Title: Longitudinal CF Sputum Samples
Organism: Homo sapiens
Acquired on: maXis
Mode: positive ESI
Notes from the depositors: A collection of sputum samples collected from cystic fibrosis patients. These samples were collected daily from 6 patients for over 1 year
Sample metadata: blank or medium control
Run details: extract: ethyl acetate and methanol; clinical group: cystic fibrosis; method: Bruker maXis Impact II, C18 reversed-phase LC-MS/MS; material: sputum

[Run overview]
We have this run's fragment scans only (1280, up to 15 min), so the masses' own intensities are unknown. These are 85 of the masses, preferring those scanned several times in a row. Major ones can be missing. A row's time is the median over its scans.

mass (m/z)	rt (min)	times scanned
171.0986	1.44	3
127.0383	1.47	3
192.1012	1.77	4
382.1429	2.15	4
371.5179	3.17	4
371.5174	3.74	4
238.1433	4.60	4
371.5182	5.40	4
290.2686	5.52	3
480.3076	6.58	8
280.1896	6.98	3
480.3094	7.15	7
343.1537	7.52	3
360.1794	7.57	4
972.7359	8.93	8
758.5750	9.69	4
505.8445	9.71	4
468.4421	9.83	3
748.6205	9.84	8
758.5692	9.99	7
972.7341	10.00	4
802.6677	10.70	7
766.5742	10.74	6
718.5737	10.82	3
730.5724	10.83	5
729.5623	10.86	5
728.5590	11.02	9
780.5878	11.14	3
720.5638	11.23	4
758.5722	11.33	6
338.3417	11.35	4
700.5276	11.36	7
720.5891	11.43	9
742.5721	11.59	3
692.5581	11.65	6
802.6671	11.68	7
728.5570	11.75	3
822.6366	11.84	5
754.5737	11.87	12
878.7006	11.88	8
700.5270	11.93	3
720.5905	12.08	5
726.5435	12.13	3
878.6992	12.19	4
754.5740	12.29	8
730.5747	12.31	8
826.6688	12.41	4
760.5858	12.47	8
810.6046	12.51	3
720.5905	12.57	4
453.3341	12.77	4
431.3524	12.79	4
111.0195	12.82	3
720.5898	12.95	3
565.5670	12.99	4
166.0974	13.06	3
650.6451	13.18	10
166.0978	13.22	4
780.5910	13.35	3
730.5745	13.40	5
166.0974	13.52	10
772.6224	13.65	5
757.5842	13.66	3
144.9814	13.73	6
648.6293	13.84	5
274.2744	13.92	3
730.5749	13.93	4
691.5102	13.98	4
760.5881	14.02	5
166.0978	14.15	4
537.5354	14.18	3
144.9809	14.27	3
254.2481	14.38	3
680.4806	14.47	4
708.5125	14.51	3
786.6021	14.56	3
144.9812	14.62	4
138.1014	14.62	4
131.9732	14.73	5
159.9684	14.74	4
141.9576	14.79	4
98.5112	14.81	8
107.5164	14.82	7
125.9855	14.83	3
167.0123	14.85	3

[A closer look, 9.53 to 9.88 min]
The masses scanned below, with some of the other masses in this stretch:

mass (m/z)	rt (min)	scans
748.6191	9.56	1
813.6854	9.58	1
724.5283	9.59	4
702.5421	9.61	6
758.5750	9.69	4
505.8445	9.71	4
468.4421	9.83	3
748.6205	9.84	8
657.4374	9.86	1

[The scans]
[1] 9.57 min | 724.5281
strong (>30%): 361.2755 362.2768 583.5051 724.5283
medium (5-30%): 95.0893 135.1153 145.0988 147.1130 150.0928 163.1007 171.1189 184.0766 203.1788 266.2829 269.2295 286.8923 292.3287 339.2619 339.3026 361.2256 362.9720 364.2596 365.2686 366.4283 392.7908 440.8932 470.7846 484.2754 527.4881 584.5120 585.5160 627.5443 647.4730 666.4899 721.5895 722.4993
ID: The ion is C41H75NO7P+. Class: Glycerophospholipids.
Peak assignments:
  m/z 135.1153 C10H15+
  m/z 203.1788 C15H23+
  m/z 266.2829 C18H36N+
  m/z 339.2619 C17H40O4P+
  m/z 339.3026 C25H39+
  m/z 365.2686 C22H37O4+
  m/z 583.5051 C39H67O3+
  m/z 584.5120 C35H71NO3P+
  m/z 666.4899 C38H69NO6P+
  m/z 724.5283 precursor

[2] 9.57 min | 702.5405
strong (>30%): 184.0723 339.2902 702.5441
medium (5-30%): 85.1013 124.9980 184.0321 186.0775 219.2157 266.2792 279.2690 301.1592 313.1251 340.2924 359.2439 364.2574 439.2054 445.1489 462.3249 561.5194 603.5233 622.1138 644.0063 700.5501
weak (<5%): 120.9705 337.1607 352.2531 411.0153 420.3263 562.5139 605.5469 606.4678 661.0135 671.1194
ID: Ion formula probably C39H77NO7P+. Class: Glycerophospholipids.
Peak assignments:
  m/z 85.1013 C6H13+
  m/z 124.9980 C2H6O4P+
  m/z 279.2690 C19H35O+
  m/z 339.2902 C21H39O3+
  m/z 364.2574 C18H39NO4P+
  m/z 420.3263 C22H47NO4P+
  m/z 561.5194 C37H69O3+
  m/z 605.5469 C39H73O4+
  m/z 702.5441 precursor

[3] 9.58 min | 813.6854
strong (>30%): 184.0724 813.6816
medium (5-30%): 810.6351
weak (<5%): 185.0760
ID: Fragments are those of a sphingomyelin. Mass fits SM 42:2;O2, C47H93N2O6P, as [M+H]+.

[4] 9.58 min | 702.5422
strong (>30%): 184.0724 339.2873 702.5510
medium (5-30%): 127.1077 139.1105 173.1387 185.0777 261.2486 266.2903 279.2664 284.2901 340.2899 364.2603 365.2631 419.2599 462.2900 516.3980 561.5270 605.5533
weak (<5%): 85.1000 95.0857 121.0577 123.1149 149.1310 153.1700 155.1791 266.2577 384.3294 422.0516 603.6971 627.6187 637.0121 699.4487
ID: Ion formula probably C39H77NO7P+. Class: Glycerophospholipids.
Peak assignments:
  m/z 85.1000 C6H13+
  m/z 95.0857 C7H11+
  m/z 139.1105 C9H15O+
  m/z 149.1310 C11H17+
  m/z 155.1791 C11H23+
  m/z 279.2664 C19H35O+
  m/z 339.2873 C21H39O3+
  m/z 561.5270 C37H69O3+
  m/z 605.5533 C39H73O4+

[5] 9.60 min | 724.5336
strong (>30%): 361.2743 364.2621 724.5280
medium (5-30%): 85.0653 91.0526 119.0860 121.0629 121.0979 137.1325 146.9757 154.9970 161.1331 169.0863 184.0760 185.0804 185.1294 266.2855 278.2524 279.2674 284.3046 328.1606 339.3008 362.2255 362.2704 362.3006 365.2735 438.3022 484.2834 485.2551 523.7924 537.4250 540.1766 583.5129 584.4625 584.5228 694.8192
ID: The ion is C41H75NO7P+. Class: Glycerophospholipids. A better scan would help confirm this.
Peak assignments:
  m/z 85.0653 C5H9O+
  m/z 91.0526 C7H7+
  m/z 119.0860 C9H11+
  m/z 137.1325 C10H17+
  m/z 161.1331 C12H17+
  m/z 169.0863 C9H13O3+
  m/z 266.2855 C18H36N+
  m/z 279.2674 C19H35O+
  m/z 339.3008 C25H39+
  m/z 361.2743 C23H37O3+
  m/z 362.2704 C22H36NO3+
  m/z 484.2834 C25H43NO6P+
  m/z 537.4250 C29H62O6P+
  m/z 724.5280 precursor

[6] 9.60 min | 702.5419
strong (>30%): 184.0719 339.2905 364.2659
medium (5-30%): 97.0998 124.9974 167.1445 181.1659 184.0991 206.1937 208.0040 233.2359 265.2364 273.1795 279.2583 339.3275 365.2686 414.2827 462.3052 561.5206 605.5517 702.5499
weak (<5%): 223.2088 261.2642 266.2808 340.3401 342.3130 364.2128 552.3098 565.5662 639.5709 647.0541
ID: Ion formula probably C39H77NO7P+. Class: Glycerophospholipids.
Peak assignments:
  m/z 97.0998 C7H13+
  m/z 339.2905 C21H39O3+
  m/z 339.3275 C22H43O2+
  m/z 342.3130 C24H40N+
  m/z 561.5206 C37H69O3+
  m/z 605.5517 C39H73O4+

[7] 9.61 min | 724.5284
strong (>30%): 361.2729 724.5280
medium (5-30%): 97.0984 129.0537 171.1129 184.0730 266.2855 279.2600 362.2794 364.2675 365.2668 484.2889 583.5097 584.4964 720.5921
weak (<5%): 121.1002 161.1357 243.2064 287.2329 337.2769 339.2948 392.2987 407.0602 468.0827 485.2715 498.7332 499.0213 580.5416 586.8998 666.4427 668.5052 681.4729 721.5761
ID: The ion is C41H75NO7P+. Class: Glycerophospholipids.
Peak assignments:
  m/z 121.1002 C9H13+
  m/z 129.0537 C6H9O3+
  m/z 266.2855 C18H36N+
  m/z 361.2729 C23H37O3+
  m/z 362.2794 C19H41NO3P+
  m/z 365.2668 C22H37O4+
  m/z 580.5416 C40H70NO+
  m/z 583.5097 C39H67O3+
  m/z 666.4427 C37H65NO7P+
  m/z 668.5052 C38H71NO6P+
  m/z 724.5280 precursor

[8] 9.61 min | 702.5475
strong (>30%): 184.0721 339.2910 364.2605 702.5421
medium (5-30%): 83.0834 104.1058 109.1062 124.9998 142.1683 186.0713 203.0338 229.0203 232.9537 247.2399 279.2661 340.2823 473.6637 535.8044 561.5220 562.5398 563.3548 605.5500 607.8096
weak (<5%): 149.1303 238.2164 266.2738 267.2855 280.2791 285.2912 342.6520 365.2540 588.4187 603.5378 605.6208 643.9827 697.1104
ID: Ion formula probably C39H77NO7P+. A better scan would help confirm this.
Peak assignments:
  m/z 104.1058 C5H14NO+
  m/z 124.9998 C2H6O4P+
  m/z 203.0338 C11H7O4+
  m/z 238.2164 C15H28NO+
  m/z 247.2399 C18H31+
  m/z 279.2661 C19H35O+
  m/z 340.2823 C20H38NO3+
  m/z 561.5220 C37H69O3+
  m/z 603.5378 C39H71O4+
  m/z 605.5500 C39H73O4+
  m/z 702.5421 precursor

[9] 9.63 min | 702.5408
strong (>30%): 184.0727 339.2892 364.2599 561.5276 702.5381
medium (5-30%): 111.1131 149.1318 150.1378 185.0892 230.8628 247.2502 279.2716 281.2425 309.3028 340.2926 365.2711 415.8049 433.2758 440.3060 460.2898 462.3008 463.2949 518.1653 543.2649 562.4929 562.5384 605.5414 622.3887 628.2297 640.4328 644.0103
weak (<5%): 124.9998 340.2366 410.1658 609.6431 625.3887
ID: The ion is C39H77NO7P+. Class: Glycerophospholipids.
Peak assignments:
  m/z 124.9998 C2H6O4P+
  m/z 149.1318 C11H17+
  m/z 339.2892 C21H39O3+
  m/z 462.3008 C23H45NO6P+
  m/z 561.5276 C37H69O3+
  m/z 562.4929 C32H69NO4P+
  m/z 702.5381 precursor

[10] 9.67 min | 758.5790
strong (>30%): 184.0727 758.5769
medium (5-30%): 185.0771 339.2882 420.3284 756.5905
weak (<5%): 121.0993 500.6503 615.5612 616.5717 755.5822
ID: Tentatively the lipid SM 36:4;O3 (C41H77N2O7P, [M+NH4]+).
Peak assignments:
  m/z 339.2882 C21H39O3+
  m/z 758.5769 precursor

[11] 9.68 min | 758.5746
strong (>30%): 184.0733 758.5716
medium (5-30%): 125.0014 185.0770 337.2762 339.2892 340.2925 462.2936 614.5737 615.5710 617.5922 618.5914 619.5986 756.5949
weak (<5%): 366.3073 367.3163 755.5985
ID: Likely the lipid PC 34:2 (C42H80NO8P, [M+H]+). A better scan would help confirm this.
Peak assignments:
  m/z 339.2892 C21H39O3+
  m/z 367.3163 C23H43O3+
  m/z 462.2936 C23H45NO6P+
  m/z 615.5710 C41H75O3+
  m/z 619.5986 C41H79O3+
  m/z 758.5716 precursor

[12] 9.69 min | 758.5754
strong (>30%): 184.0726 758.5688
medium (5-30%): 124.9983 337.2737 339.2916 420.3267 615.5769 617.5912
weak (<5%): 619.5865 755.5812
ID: Tentatively the lipid PC 34:2 (C42H80NO8P, [M+H]+). A better scan would help confirm this.
Peak assignments:
  m/z 124.9983 C2H6O4P+
  m/z 337.2737 C21H37O3+
  m/z 758.5688 precursor

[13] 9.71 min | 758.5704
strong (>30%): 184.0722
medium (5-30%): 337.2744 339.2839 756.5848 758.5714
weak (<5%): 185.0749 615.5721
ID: Fragments are those of a phosphatidylcholine. Mass fits PC 34:2, C42H80NO8P, as [M+H]+.
Peak assignments:
  m/z 337.2744 C21H37O3+
  m/z 615.5721 C41H75O3+
  m/z 758.5714 precursor

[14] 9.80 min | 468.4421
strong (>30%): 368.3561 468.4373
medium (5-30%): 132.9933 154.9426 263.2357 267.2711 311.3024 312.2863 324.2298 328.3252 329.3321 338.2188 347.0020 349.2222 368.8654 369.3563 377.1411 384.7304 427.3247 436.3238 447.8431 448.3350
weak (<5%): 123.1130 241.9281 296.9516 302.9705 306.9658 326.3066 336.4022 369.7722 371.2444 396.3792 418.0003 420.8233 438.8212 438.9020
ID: Ion formula probably C29H58NO3+. A better scan would help confirm this.

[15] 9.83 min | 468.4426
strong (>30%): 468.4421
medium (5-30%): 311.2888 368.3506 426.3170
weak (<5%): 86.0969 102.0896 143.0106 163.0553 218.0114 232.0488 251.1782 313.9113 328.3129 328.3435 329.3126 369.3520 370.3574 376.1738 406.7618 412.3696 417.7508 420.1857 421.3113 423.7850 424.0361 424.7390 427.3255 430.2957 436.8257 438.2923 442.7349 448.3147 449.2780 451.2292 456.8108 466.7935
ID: Ion formula probably C29H58NO3+. A better scan would help confirm this.

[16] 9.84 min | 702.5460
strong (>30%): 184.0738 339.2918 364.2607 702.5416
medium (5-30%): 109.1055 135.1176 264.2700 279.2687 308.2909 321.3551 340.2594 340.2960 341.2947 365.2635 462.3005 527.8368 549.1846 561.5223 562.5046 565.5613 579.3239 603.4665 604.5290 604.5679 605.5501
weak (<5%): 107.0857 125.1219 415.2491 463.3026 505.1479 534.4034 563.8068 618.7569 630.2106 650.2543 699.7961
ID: The ion is C39H77NO7P+. Class: Glycerophospholipids.
Peak assignments:
  m/z 107.0857 C8H11+
  m/z 135.1176 C10H15+
  m/z 264.2700 C18H34N+
  m/z 279.2687 C19H35O+
  m/z 462.3005 C23H45NO6P+
  m/z 561.5223 C37H69O3+
  m/z 604.5290 C38H70NO4+
  m/z 604.5679 C39H74NO3+
  m/z 605.5501 C39H73O4+
  m/z 702.5416 precursor

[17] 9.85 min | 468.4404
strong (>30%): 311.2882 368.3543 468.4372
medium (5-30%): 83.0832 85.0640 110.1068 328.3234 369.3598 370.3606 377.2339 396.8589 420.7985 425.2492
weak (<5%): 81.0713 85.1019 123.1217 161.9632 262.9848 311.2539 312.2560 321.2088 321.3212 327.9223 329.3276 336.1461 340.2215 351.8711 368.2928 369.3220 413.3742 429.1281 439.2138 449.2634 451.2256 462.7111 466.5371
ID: Ion formula probably C29H58NO3+.

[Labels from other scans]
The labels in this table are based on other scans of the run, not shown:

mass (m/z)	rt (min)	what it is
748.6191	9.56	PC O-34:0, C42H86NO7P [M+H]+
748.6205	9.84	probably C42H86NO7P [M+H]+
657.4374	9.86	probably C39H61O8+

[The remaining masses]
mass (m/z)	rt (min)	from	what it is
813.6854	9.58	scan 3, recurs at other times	SM 42:2;O2, C47H93N2O6P [M+H]+ (perhaps background, or a peak's tail)
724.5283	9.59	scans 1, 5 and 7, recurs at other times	C41H75NO7P+ (perhaps background, or a peak's tail)
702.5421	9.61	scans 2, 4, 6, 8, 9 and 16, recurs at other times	tentatively C39H77NO7P+ (perhaps background, or a peak's tail)
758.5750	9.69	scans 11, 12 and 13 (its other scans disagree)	likely PC 34:2, C42H80NO8P [M+H]+
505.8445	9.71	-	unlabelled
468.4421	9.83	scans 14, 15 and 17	tentatively C29H58NO3+